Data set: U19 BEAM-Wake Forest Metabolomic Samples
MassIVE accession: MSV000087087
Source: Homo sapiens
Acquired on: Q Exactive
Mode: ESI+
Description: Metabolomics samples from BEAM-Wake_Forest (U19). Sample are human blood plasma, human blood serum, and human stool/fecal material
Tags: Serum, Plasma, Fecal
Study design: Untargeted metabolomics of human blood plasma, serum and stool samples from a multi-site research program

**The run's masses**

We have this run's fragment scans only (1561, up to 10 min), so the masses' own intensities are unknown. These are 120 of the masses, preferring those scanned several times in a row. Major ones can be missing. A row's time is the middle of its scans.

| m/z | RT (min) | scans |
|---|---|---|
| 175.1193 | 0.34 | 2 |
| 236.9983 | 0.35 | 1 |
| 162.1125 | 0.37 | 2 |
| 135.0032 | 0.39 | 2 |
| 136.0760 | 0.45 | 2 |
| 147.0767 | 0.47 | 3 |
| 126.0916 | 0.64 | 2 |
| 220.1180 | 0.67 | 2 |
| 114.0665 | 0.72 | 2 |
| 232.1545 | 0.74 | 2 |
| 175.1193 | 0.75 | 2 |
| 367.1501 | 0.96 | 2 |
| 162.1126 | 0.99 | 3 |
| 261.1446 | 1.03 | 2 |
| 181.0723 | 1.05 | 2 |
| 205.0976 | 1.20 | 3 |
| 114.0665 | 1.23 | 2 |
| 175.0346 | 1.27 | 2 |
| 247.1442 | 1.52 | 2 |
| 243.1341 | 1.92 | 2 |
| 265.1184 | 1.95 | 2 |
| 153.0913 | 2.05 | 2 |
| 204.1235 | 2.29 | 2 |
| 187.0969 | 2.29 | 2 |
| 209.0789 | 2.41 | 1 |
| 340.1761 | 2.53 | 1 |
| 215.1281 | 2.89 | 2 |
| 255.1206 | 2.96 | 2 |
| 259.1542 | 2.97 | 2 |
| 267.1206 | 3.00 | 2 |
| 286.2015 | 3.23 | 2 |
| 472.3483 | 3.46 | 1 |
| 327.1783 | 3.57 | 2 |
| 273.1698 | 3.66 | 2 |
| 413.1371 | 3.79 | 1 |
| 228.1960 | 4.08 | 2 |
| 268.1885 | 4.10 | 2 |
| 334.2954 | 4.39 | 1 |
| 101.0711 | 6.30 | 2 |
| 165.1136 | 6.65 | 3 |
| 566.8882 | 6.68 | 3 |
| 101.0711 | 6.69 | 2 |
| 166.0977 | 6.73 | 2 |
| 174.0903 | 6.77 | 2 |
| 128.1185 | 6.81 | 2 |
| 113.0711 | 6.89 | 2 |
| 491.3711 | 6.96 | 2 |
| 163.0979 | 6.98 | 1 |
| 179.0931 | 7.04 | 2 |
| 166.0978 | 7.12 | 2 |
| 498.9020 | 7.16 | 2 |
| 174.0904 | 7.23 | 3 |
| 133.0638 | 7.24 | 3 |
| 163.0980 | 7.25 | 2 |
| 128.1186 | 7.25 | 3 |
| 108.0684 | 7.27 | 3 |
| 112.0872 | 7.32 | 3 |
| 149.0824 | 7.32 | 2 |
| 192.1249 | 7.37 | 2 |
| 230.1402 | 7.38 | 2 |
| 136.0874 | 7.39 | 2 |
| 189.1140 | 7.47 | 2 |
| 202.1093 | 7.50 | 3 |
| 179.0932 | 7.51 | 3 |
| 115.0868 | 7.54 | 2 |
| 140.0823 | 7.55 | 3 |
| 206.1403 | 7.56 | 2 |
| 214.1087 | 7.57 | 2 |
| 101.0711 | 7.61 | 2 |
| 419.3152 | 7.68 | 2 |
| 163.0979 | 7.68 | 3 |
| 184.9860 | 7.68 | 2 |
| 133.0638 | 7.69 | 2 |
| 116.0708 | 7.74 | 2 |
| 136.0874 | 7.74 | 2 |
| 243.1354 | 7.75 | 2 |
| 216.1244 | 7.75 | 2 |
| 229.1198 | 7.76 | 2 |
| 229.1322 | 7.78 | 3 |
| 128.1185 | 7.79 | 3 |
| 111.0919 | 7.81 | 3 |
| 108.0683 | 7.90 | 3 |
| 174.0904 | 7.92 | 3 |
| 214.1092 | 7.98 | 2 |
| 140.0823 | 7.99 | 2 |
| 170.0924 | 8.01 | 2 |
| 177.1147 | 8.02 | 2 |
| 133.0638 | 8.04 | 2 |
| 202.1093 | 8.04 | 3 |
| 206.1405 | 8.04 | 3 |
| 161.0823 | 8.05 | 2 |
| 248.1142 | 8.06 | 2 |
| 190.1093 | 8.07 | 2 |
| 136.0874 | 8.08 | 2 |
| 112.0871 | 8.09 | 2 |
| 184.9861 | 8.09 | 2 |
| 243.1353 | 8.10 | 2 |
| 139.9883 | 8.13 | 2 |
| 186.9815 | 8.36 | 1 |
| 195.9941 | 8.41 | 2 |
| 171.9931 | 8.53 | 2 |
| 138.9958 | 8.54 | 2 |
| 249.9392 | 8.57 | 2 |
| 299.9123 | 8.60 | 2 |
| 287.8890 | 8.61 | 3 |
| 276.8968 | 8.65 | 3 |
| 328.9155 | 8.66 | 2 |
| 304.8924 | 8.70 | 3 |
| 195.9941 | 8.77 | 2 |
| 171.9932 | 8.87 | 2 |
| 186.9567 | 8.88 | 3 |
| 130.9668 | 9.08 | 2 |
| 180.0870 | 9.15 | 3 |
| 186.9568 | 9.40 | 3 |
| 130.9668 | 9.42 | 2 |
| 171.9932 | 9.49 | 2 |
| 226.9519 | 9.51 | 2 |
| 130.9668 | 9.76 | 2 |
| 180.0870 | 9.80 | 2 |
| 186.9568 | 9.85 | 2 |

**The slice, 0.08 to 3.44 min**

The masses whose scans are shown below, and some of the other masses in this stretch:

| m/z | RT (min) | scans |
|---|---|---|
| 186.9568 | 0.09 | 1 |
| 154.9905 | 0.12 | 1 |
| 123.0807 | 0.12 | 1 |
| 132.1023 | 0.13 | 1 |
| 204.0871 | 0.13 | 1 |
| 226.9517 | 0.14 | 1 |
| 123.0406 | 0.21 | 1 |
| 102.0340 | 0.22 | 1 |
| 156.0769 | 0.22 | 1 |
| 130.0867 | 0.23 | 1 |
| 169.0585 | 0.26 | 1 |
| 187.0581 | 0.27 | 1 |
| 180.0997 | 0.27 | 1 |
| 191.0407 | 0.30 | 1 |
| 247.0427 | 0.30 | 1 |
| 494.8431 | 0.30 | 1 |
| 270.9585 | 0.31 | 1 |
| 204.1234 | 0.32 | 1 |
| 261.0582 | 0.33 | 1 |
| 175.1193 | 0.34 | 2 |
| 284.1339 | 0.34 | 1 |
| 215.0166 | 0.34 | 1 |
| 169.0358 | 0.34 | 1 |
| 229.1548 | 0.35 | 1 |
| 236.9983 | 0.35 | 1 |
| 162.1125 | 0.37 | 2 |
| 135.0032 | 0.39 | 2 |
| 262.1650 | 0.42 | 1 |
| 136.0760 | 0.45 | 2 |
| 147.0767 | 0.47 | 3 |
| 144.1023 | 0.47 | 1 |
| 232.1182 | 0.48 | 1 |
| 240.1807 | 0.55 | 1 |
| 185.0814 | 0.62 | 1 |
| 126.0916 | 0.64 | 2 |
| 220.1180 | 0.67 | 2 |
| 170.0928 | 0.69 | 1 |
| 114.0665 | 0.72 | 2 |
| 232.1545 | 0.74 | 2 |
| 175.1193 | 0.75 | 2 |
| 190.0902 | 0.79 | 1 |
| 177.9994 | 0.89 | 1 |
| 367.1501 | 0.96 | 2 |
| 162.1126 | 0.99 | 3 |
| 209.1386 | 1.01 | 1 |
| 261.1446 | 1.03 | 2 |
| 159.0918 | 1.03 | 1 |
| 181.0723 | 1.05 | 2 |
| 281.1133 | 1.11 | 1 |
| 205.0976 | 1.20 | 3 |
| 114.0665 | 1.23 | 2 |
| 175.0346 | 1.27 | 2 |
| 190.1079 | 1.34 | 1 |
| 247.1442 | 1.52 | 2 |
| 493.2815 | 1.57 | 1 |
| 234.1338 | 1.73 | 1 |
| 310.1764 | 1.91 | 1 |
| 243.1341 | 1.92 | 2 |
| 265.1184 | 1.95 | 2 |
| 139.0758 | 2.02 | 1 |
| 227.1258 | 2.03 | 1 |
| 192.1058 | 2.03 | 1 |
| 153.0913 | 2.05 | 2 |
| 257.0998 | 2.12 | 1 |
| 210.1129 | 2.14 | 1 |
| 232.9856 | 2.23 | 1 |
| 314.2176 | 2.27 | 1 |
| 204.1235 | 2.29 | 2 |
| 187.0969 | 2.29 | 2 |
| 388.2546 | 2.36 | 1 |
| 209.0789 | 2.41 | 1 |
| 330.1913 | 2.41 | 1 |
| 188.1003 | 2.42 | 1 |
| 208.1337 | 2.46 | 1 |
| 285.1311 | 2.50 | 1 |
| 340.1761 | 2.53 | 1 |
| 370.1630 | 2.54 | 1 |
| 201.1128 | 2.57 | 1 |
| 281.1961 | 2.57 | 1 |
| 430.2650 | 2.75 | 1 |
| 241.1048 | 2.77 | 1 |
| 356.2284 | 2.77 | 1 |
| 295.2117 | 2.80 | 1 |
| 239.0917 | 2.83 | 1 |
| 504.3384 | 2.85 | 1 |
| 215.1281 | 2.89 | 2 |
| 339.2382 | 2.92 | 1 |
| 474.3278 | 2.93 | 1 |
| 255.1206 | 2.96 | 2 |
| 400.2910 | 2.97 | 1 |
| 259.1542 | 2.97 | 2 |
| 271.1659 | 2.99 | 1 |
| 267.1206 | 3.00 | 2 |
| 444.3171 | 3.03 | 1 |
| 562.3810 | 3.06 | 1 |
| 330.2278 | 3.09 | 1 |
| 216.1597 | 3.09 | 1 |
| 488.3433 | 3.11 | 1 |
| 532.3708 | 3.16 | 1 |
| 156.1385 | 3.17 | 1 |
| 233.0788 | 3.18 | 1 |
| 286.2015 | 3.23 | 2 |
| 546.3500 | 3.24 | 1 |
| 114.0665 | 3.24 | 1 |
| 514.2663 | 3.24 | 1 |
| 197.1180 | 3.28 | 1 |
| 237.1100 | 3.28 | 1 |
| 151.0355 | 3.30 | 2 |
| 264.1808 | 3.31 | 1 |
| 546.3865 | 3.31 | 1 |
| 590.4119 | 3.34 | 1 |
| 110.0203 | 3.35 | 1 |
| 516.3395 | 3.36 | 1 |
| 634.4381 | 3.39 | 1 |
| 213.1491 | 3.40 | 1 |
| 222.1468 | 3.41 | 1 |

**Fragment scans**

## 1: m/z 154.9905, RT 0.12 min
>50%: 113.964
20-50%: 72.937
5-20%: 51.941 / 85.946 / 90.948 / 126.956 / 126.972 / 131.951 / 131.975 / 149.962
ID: Likely inorganic or metal-containing ion. Estimated probability 0.80.

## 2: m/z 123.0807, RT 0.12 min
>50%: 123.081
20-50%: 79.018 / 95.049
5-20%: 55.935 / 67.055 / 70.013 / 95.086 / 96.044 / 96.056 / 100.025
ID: Likely formula C8H10O ([M+H]+, ion C8H11O+).

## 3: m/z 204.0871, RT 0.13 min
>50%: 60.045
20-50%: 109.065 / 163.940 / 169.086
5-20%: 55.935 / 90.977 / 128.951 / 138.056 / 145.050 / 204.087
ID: The ion is C8H14NO5+. This scan alone may not settle the call. Estimated probability 0.93.
Fragment ions:
60.045 = C2H6NO+
109.065 = C7H9O+
138.056 = C7H8NO2+
145.050 = C6H9O4+
204.087 = C8H14NO5+ precursor

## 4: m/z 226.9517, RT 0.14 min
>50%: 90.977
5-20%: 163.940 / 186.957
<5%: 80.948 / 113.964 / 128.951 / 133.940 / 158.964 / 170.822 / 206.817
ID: Likely salt cluster ion. Estimated probability 0.80.

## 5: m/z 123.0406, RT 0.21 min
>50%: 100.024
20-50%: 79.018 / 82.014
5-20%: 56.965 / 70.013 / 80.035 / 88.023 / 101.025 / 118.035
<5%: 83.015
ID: Probably not a sample metabolite as such: magnesium adduct ion, MgC4H7N2O+. Estimated probability 0.87.

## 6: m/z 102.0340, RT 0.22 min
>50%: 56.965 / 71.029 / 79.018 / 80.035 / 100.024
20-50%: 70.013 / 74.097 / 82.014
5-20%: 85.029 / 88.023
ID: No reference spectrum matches. No formula scored well.

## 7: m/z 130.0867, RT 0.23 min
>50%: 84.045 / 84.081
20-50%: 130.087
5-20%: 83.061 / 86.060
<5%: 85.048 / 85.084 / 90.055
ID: [M+H]+ of C6H11NO2; best candidate, uncertain: Pipecolic acid, O=C(O)C1CCCCN1. Estimated probability 0.68. Class: Carboxylic acids and derivatives.
Chance of each structure for C6H11NO2 [M+H]+:
Pipecolic acid, O=C(O)C1CCCCN1, p=68%
something else, p=32%
Fragment ions:
84.045 = C4H6NO+
84.081 = C5H10N+
86.060 = C4H8NO+
130.087 = C6H12NO2+ precursor

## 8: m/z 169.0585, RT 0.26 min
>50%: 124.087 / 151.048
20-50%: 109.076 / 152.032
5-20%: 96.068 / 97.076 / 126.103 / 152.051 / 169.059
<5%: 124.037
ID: C5H10N2O3, seen as [M+Na]+; assigned to Glutamine, NC(=O)CCC(N)C(=O)O. Estimated probability 0.94. Class: Carboxylic acids and derivatives.
Chance of each structure for C5H10N2O3 [M+Na]+:
Glutamine, NC(=O)CCC(N)C(=O)O, p=94%
something else, p=6%
Fragment ions:
124.037 = C4H7NNaO2+
151.048 = C5H8N2NaO2+
152.032 = C5H7NNaO3+
169.059 = C5H10N2NaO3+ precursor

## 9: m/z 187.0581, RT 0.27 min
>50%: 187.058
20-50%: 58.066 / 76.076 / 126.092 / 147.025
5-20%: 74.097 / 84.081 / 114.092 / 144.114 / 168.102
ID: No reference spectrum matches. No formula scored well.

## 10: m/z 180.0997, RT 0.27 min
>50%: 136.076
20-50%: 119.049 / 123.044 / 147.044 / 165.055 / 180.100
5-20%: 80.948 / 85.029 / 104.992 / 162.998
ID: The ion is C8H15NNaO2+. Another ion of the same compound would help confirm this.

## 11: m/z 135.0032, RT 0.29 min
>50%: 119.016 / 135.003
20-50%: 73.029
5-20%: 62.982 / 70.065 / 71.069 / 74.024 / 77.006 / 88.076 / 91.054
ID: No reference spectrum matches. No formula scored well.

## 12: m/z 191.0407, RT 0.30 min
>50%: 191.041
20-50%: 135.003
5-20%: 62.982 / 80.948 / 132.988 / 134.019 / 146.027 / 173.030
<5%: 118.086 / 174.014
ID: Elutes with scan 8, and together they fit one molecule, C5H10N2O3, as [M+Na]+ there and [M+2Na-H]+ here. Without that clue: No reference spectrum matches. No formula scored well. Precursor loses H2O to 173.030.

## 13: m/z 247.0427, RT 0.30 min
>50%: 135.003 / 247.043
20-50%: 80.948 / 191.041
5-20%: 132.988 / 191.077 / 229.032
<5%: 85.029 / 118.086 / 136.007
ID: Ion formula probably C7H12NaO8+. This spectrum alone may not be enough to confirm it. Much of the strong signal is not assigned to this ion.

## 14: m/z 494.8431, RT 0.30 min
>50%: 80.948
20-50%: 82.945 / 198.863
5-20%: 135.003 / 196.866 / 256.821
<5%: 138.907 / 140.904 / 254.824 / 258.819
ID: Likely inorganic or metal-containing ion. Estimated probability 0.80.

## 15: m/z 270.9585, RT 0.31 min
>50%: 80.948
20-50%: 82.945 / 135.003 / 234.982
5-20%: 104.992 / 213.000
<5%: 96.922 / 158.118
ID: Likely inorganic or metal-containing ion. This scan alone may not settle the call. Estimated probability 0.74.

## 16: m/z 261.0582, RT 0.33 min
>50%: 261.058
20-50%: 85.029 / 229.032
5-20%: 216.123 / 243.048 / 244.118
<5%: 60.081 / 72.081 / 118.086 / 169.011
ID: Likely formula C8H14O8 ([M+Na]+, ion C8H14NaO8+). This scan alone may not settle the call. Estimated probability 0.88.
Fragment ions:
85.029 = C4H5O2+
169.011 = C5H6NaO5+
229.032 = C7H10NaO7+
243.048 = C8H12NaO7+
261.058 = C8H14NaO8+ precursor

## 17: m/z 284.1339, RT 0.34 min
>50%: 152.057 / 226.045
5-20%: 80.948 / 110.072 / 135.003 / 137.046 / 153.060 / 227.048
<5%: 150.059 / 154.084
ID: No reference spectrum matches. No formula scored well. Fragments with one fitting formula: 137.046 C5H5N4O+, 110.072 C5H8N3+.

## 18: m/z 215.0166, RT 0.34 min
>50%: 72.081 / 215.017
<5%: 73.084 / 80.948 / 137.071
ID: Ion formula probably C6H8NaO7+. This scan alone may not settle the call.

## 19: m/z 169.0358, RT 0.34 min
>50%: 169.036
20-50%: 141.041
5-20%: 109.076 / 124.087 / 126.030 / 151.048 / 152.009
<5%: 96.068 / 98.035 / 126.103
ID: [M+H]+ of C5H4N4O3, probably Uric acid, O=c1[nH]c(=O)c2[nH]c(O)nc2[nH]1. Estimated probability 0.85. Class: Imidazopyrimidines.
Chance of each structure for C5H4N4O3 [M+H]+:
Uric acid, O=c1[nH]c(=O)c2[nH]c(O)nc2[nH]1, p=85%
2,4-dihydro-1H-pyrazolo[4,3-d]pyrimidine-3,5,7-trione, O=c1[nH]c(=O)c2[nH][nH]c(=O)c2[nH]1, p=4%
something else, p=11%
Fragment ions:
98.035 = C3H4N3O+
126.030 = C4H4N3O2+
141.041 = C4H5N4O2+
169.036 = C5H5N4O3+ precursor

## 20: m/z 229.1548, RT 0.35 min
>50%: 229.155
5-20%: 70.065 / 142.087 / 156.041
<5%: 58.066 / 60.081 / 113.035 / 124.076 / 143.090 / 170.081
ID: [M]+ of C11H21N2O3; best candidate, uncertain: Tmap, CC(C(=O)N1CCCC1C(=O)[O-])[N+](C)(C)C. Estimated probability 0.65. Class: Carboxylic acids and derivatives. This scan alone may not settle the call.
Chance of each structure for C11H20N2O3 [M]+:
Tmap, CC(C(=O)N1CCCC1C(=O)[O-])[N+](C)(C)C, p=65%
something else, p=35%
Fragment ions:
58.066 = C3H8N+
60.081 = C3H10N+
70.065 = C4H8N+
113.035 = C4H5N2O2+
124.076 = C7H10NO+
142.087 = C7H12NO2+
170.081 = C8H12NO3+
229.155 = C11H21N2O3+ precursor

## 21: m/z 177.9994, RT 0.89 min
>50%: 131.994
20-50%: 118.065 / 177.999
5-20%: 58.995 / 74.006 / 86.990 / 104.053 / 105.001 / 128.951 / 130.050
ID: Likely formula C5H7NO2S2 ([M+H]+, ion C5H8NO2S2+). Estimated probability 0.94. Class: Carboxylic acids and derivatives.
Chance of each structure for C5H7NO2S2 [M+H]+:
CSC1=NC(C(=O)O)CS1 (in silico), p=16%
CN1C(=S)SCC1C(=O)O (in silico), p=3%
something else, p=81%
Fragment ions:
58.995 = C2H3S+
74.006 = C2H4NS+
86.990 = C3H3OS+
105.001 = C3H5O2S+
131.994 = C4H6NS2+
177.999 = C5H8NO2S2+ precursor

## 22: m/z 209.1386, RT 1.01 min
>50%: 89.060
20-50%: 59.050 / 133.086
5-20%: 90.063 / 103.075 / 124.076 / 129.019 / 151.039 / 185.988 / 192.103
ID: Likely formula C9H20O5 ([M+H]+, ion C9H21O5+). Estimated probability 0.96. Class: Organooxygen compounds.
Chance of each structure for C9H20O5 [M+H]+:
2-[2-[2-(2-hydroxyethoxy)ethoxy]ethoxy]propan-1-ol, CC(CO)OCCOCCOCCO (in silico), p=16%
COCCOCCOCCOCCO, p=6%
something else, p=78%
Fragment ions:
59.050 = C3H7O+
89.060 = C4H9O2+
103.075 = C5H11O2+
133.086 = C6H13O3+

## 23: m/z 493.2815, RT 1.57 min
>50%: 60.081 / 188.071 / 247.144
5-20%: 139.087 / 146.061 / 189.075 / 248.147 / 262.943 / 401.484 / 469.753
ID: The ion is C28H37N4O4+. Estimated probability 0.97.
Fragment ions:
60.081 = C3H10N+
139.087 = C7H11N2O+
146.061 = C9H8NO+
188.071 = C11H10NO2+
247.144 = C14H19N2O2+

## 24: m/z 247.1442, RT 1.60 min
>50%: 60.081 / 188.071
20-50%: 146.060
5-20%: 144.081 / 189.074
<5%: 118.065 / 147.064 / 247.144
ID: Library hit: Hypaphorine; C14H18N2O2; [M+H]+; [N+](C)(C)(C)C(Cc1c[nH]c2ccccc12)C(=O)[O-]. (Carboxylic acids and derivatives).
Fragment ions:
60.081 = C3H10N+ protonated trimethylamine
118.065 = C8H8N+ (piece *c1c[nH]c2ccccc12)
144.081 = C10H10N+
146.060 = C9H8NO+
188.071 = C11H10NO2+
247.144 = C14H19N2O2+ precursor

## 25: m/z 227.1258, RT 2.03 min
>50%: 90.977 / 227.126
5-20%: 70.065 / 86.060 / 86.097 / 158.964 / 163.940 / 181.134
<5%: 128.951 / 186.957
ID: Likely inorganic or metal-containing ion. This scan alone may not settle the call. Estimated probability 0.78.

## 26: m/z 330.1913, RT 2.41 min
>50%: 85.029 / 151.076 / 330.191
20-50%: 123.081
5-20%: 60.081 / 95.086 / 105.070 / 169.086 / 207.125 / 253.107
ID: acylcarnitine; CAR 9:2;O2; C16H27NO6; [M+H]+.
Fragment ions:
60.081 = C3H10N+
85.029 = C4H5O2+
95.086 = C7H11+
105.070 = C8H9+
123.081 = C8H11O+
151.076 = C9H11O2+
169.086 = C9H13O3+
207.125 = C12H17NO2+•
253.107 = C13H17O5+
330.191 = C16H28NO6+ precursor

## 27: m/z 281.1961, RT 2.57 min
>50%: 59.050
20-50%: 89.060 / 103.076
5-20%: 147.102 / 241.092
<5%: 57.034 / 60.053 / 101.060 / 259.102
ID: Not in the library, but it fragments like PPG (5) (CC(O)COC(C)COC(C)COC(C)COC(C)CO) offset by -28.0313 = -C2H4. Likely C13H28O6, observed as [M+H]+. The link is tentative.
Fragment ions:
57.034 = C3H5O+
59.050 = C3H7O+
89.060 = C4H9O2+
147.102 = C7H15O3+

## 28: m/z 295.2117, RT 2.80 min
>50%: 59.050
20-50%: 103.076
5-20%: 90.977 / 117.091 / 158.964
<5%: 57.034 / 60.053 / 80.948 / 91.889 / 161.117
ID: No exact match. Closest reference: PPG (5), CC(O)COC(C)COC(C)COC(C)COC(C)CO ([M+H]+ 309.2272), shifted by -14.0157 (-CH2). Formula C14H30O6, [M+H]+. Most simply one CH2 fewer (demethylated form or lower homolog), position undetermined. The scaffold is a hypothesis.
Fragment ions:
57.034 = C3H5O+
59.050 = C3H7O+
103.076 = C5H11O2+
117.091 = C6H13O2+
161.117 = C8H17O3+

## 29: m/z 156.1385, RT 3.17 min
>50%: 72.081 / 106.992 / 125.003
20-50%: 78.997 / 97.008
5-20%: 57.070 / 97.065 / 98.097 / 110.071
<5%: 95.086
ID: Likely formula C9H17NO ([M+H]+, ion C9H18NO+). Much of the strong signal is not assigned to this ion.

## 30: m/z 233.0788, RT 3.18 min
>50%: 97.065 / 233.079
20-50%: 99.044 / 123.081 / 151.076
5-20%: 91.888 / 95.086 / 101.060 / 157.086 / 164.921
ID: Likely formula C11H14O4 ([M+Na]+, ion C11H14NaO4+). This scan alone may not settle the call. Estimated probability 0.89.
Fragment ions:
95.086 = C7H11+
97.065 = C6H9O+
99.044 = C5H7O2+
101.060 = C5H9O2+
123.081 = C8H11O+
151.076 = C9H11O2+
157.086 = C8H13O3+
233.079 = C11H14NaO4+ precursor

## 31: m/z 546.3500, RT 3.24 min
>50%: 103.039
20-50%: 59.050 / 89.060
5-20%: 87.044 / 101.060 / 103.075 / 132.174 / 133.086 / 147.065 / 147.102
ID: Likely formula C24H48O12 ([M+NH4]+, ion C24H52NO12+). Estimated probability 0.93.
Chance of each structure for C24H48O12 [M+NH4]+:
CC(C)(C)OC(=O)COCCOCCOCCOCCOCCOCCOCCOCCOCCO, p=16%
COCCOCCOCCOCCOCCOCCOCCOCCOCCOCC(=O)OC(C)C (in silico), p=5%
something else, p=79%
Fragment ions:
59.050 = C3H7O+
87.044 = C4H7O2+
89.060 = C4H9O2+
101.060 = C5H9O2+
103.039 = C4H7O3+
103.075 = C5H11O2+
133.086 = C6H13O3+
147.065 = C6H11O4+
147.102 = C7H15O3+

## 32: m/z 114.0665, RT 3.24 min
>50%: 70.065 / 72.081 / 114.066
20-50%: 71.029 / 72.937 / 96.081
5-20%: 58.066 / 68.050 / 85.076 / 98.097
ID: Likely formula C4H7N3O ([M+H]+, ion C4H8N3O+).

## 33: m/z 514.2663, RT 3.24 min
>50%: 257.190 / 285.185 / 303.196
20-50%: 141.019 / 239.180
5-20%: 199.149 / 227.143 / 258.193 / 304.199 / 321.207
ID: Likely formula C25H36O10 ([M+NH4]+, ion C25H40NO10+). This scan alone may not settle the call. Estimated probability 0.88.
Chance of each structure for C25H36O10 [M+NH4]+:
Atractyligenin 2-glucuronide, C=C1C2CCC3C4(C)CC(OC5OC(C(=O)O)C(O)C(O)C5O)CC(C(=O)O)C4CCC3(C2)C1O, p=19%
something else, p=81%
Fragment ions:
141.019 = C6H5O4+
199.149 = C15H19+
227.143 = C16H19O+
239.180 = C18H23+
257.190 = C18H25O+
285.185 = C19H25O2+
303.196 = C19H27O3+
321.207 = C19H29O4+

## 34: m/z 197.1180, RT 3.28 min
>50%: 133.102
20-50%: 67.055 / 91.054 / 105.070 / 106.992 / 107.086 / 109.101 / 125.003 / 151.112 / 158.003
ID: Likely formula C11H16O3 ([M+H]+, ion C11H17O3+). This scan alone may not settle the call. Estimated probability 0.73.
Fragment ions:
67.055 = C5H7+
91.054 = C7H7+
105.070 = C8H9+
107.086 = C8H11+
109.101 = C8H13+
133.102 = C10H13+
151.112 = C10H15O+

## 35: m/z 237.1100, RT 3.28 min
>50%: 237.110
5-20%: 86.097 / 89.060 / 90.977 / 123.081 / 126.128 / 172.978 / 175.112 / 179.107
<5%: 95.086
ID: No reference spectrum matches. No formula scored well. Fragments with one fitting formula: 123.081 C8H11O+, 95.086 C7H11+, 89.060 C4H9O2+, 86.097 C5H12N+. Often a marker: 89.060 (polyethylene glycol unit), 86.097 (leucine or isoleucine immonium); isomers are possible.

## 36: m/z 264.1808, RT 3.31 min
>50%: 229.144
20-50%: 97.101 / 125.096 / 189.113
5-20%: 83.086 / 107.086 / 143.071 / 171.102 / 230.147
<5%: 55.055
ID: [M+NH4]+ of C12H22O5; a weak lead is 9-(3-hydroxypropoxy)-9-oxononanoic acid, O=C(O)CCCCCCCC(=O)OCCCO or something close to it. Estimated probability 0.52.
Chance of each structure for C12H22O5 [M+NH4]+:
9-(3-hydroxypropoxy)-9-oxononanoic acid, O=C(O)CCCCCCCC(=O)OCCCO, p=31%
9-(2-hydroxypropoxy)-9-oxononanoic acid, CC(O)COC(=O)CCCCCCCC(=O)O, p=19%
something else, p=50%
Fragment ions:
55.055 = C4H7+
83.086 = C6H11+
97.101 = C7H13+
107.086 = C8H11+
125.096 = C8H13O+
143.071 = C7H11O3+
171.102 = C9H15O3+
189.113 = C9H17O4+
229.144 = C12H21O4+

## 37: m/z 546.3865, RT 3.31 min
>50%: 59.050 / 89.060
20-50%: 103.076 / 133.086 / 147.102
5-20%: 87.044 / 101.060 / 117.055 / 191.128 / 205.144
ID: Ion formula probably C25H56NO11+. Estimated probability 0.61. Class: Organooxygen compounds.
Chance of each structure for C25H52O11 [M+NH4]+:
CCCCOCCOCCOCCOCCOCCOCCOCCOCCOCCOCCOC, p=24%
something else, p=76%
Fragment ions:
59.050 = C3H7O+
87.044 = C4H7O2+
89.060 = C4H9O2+
101.060 = C5H9O2+
103.076 = C5H11O2+
117.055 = C5H9O3+
133.086 = C6H13O3+
147.102 = C7H15O3+
191.128 = C9H19O4+
205.144 = C10H21O4+

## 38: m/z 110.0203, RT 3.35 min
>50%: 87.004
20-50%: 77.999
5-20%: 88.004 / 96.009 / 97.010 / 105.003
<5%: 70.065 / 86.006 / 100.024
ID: Likely inorganic or metal-containing ion. Estimated probability 0.91.

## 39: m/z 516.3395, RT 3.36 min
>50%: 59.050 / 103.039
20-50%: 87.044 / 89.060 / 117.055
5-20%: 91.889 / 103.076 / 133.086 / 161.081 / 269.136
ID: Likely formula C23H46O11 ([M+NH4]+, ion C23H50NO11+). Estimated probability 0.81. Class: Carboxylic acids and derivatives.
Chance of each structure for C23H46O11 [M+NH4]+:
COCCOCCOCCOCCOCCOCCOCCOCCOCC(=O)OC(C)(C)C, p=33%
CCCCOCCOCCOCCOCCOCCOCCOCCOCCOCC(=O)OC, p=13%
something else, p=54%
Fragment ions:
59.050 = C3H7O+
87.044 = C4H7O2+
89.060 = C4H9O2+
103.039 = C4H7O3+
103.076 = C5H11O2+
117.055 = C5H9O3+
133.086 = C6H13O3+
161.081 = C7H13O4+

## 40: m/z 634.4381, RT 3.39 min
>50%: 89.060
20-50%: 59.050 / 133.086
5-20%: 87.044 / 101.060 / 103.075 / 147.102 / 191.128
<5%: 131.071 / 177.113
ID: Likely formula C29H60O13 ([M+NH4]+, ion C29H64NO13+). Estimated probability 0.87. Class: Organooxygen compounds.
Chance of each structure for C29H60O13 [M+NH4]+:
CCCCOCCOCCOCCOCCOCCOCCOCCOCCOCCOCCOCCOCCOC, p=14%
something else, p=86%
Fragment ions:
59.050 = C3H7O+
87.044 = C4H7O2+
89.060 = C4H9O2+
101.060 = C5H9O2+
103.075 = C5H11O2+
131.071 = C6H11O3+
133.086 = C6H13O3+
147.102 = C7H15O3+
177.113 = C8H17O4+
191.128 = C9H19O4+

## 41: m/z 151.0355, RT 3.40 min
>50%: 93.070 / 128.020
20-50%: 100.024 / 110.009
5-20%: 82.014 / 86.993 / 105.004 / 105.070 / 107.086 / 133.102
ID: Probably not a sample metabolite as such: magnesium adduct ion, MgC5H7N2O2+. Estimated probability 0.79.

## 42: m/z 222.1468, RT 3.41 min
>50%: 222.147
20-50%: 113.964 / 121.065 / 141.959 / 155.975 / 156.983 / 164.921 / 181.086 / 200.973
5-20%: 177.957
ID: Likely inorganic or metal-containing ion. This scan alone may not settle the call. Estimated probability 0.78.

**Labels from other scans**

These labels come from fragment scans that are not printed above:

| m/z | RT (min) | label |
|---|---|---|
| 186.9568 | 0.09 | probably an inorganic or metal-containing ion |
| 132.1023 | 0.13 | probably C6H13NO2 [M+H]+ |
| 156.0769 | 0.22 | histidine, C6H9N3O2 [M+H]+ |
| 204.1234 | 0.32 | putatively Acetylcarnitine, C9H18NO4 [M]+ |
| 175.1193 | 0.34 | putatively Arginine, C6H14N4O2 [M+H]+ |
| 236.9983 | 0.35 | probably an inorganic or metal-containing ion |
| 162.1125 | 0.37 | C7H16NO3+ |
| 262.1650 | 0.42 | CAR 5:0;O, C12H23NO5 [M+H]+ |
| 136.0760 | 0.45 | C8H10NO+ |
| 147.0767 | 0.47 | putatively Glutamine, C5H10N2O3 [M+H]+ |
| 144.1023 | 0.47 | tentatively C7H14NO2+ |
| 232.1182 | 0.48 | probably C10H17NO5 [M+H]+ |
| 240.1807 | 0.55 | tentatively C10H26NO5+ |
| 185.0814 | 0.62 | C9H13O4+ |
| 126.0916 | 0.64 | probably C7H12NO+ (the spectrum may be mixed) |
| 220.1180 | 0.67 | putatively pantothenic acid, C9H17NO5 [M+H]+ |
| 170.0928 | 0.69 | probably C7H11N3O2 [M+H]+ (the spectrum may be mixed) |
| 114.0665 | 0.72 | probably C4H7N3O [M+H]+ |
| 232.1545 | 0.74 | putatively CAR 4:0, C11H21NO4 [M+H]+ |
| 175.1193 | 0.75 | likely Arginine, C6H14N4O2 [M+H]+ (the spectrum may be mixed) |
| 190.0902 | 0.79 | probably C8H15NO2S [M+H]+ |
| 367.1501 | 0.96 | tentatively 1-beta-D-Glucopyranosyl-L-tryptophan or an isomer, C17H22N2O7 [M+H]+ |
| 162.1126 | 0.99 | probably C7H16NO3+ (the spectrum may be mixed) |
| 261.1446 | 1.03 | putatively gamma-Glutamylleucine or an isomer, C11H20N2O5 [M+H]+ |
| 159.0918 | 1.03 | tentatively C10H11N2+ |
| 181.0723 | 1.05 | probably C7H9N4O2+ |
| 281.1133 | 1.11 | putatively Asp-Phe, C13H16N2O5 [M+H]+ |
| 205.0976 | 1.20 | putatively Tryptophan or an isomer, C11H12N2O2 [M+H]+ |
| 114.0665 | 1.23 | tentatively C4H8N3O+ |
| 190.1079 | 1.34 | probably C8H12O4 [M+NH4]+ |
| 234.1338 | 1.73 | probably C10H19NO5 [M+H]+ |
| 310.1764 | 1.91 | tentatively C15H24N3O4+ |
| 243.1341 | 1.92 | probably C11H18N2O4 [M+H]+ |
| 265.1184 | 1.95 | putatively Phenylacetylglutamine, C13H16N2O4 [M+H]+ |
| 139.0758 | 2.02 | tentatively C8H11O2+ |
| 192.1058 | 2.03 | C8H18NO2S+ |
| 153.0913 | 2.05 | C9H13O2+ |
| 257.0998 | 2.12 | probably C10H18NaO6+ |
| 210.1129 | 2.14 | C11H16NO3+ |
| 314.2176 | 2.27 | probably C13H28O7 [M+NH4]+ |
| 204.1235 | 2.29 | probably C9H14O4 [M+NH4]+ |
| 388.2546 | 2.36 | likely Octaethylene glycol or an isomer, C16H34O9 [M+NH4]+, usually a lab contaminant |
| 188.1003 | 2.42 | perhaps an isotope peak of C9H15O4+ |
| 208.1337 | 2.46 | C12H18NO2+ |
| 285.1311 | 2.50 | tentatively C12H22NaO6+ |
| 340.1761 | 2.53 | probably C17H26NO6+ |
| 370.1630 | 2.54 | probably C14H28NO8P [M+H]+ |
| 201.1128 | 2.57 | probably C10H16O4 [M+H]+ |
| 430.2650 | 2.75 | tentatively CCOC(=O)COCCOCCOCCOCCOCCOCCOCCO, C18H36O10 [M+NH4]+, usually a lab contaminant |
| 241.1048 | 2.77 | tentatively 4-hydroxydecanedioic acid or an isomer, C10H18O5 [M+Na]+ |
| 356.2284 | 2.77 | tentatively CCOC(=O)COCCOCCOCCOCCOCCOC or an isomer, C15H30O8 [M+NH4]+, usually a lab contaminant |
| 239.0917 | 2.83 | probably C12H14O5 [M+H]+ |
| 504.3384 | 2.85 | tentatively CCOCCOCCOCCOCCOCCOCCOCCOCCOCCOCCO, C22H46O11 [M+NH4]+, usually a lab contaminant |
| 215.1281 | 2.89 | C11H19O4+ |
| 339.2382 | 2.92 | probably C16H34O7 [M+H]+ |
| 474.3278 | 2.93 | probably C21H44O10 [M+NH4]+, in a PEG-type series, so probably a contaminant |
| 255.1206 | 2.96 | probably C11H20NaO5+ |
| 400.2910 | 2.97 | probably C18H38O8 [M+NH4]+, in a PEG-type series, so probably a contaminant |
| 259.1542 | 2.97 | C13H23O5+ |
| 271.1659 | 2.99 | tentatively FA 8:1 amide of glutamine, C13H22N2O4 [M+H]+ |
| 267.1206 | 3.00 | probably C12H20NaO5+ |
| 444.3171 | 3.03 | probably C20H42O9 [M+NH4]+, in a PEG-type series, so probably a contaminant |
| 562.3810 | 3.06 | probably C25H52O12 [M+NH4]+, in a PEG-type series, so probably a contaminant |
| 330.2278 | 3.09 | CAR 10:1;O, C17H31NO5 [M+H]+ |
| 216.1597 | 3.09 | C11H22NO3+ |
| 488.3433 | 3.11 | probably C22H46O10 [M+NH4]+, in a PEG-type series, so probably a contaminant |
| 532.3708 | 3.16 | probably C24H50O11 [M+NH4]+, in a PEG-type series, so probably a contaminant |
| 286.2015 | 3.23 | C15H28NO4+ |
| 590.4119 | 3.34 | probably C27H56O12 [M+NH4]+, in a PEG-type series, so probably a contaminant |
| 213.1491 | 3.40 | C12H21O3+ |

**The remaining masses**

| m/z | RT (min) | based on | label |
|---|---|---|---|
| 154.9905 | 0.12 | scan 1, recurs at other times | probably an inorganic or metal-containing ion (perhaps background, or a peak's tail) |
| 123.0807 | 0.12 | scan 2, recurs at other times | probably C8H10O [M+H]+ (perhaps background, or a peak's tail) |
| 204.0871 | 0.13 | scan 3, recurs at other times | probably C8H14NO5+ (perhaps background, or a peak's tail) |
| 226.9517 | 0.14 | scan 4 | probably a salt cluster ion |
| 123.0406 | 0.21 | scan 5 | probably a magnesium adduct ion |
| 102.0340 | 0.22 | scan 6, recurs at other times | unlabelled (perhaps background, or a peak's tail) |
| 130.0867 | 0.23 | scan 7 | tentatively Pipecolic acid, C6H11NO2 [M+H]+ |
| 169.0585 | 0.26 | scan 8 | Glutamine, C5H10N2O3 [M+Na]+ |
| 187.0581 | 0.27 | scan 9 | unlabelled |
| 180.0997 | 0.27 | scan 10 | probably C8H15NNaO2+ |
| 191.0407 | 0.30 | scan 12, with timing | probably [M+2Na-H]+ of the molecule that gives 169.0585 (Glutamine) |
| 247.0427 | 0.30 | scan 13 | tentatively C7H12NaO8+ (the spectrum may be mixed) |
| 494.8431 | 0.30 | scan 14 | probably an inorganic or metal-containing ion |
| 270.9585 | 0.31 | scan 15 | probably an inorganic or metal-containing ion |
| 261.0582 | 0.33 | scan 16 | probably C8H14O8 [M+Na]+ |
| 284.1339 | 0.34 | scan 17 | unlabelled |
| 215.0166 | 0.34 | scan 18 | tentatively C6H8NaO7+ |
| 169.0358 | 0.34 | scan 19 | likely Uric acid, C5H4N4O3 [M+H]+ |
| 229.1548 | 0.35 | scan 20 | tentatively Tmap, C11H21N2O3 [M]+ |
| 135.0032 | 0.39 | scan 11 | unlabelled |
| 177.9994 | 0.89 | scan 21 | probably C5H7NO2S2 [M+H]+ |
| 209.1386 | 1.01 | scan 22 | probably C9H20O5 [M+H]+ |
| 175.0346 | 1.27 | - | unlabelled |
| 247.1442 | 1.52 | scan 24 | putatively Hypaphorine, C14H18N2O2 [M+H]+ |
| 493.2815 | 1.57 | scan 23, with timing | probably [2M+H]+ of the molecule that gives 247.1442 (putatively Hypaphorine) |
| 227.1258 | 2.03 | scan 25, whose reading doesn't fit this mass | unlabelled |
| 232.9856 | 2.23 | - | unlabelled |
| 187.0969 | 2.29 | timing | probably [M+H]+ of the molecule that gives 204.1235 (C9H14O4) |
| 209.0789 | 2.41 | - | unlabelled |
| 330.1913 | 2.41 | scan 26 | CAR 9:2;O2, C16H27NO6 [M+H]+ |
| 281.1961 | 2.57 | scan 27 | probably C13H28O6 [M+H]+ |
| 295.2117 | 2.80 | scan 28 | probably C14H30O6 [M+H]+ |
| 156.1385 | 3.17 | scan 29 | probably C9H17NO [M+H]+ (the spectrum may be mixed) |
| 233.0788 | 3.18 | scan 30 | probably C11H14O4 [M+Na]+ |
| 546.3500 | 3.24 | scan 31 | probably C24H48O12 [M+NH4]+ |
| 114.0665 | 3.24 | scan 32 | probably C4H7N3O [M+H]+ |
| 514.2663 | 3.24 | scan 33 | probably C25H36O10 [M+NH4]+ |
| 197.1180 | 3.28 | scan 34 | probably C11H16O3 [M+H]+ |
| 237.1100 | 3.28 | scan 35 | unlabelled |
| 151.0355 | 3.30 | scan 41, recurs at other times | probably a magnesium adduct ion (perhaps background, or a peak's tail) |
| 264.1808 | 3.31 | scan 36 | tentatively 9-(3-hydroxypropoxy)-9-oxononanoic acid or an isomer, C12H22O5 [M+NH4]+, usually a lab contaminant |
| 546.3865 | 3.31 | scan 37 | tentatively C25H56NO11+, in a PEG-type series, so probably a contaminant |
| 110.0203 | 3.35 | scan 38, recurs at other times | probably an inorganic or metal-containing ion (perhaps background, or a peak's tail) |
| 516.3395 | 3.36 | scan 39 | probably C23H46O11 [M+NH4]+ |
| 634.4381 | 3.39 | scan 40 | probably C29H60O13 [M+NH4]+, in a PEG-type series, so probably a contaminant |
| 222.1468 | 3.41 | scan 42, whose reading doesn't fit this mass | unlabelled |

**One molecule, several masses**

- At 0.26 min, 2 masses probably come from one molecule, Glutamine (C5H10N2O3): 169.0585 [M+Na]+ and 191.0407 [M+2Na-H]+.
- At 1.52 min, 2 masses probably come from one molecule, putatively Hypaphorine (C14H18N2O2): 247.1442 [M+H]+ and 493.2815 [2M+H]+.
- At 2.29 min, 2 masses probably come from one molecule, C9H14O4: 204.1235 [M+NH4]+ and 187.0969 [M+H]+.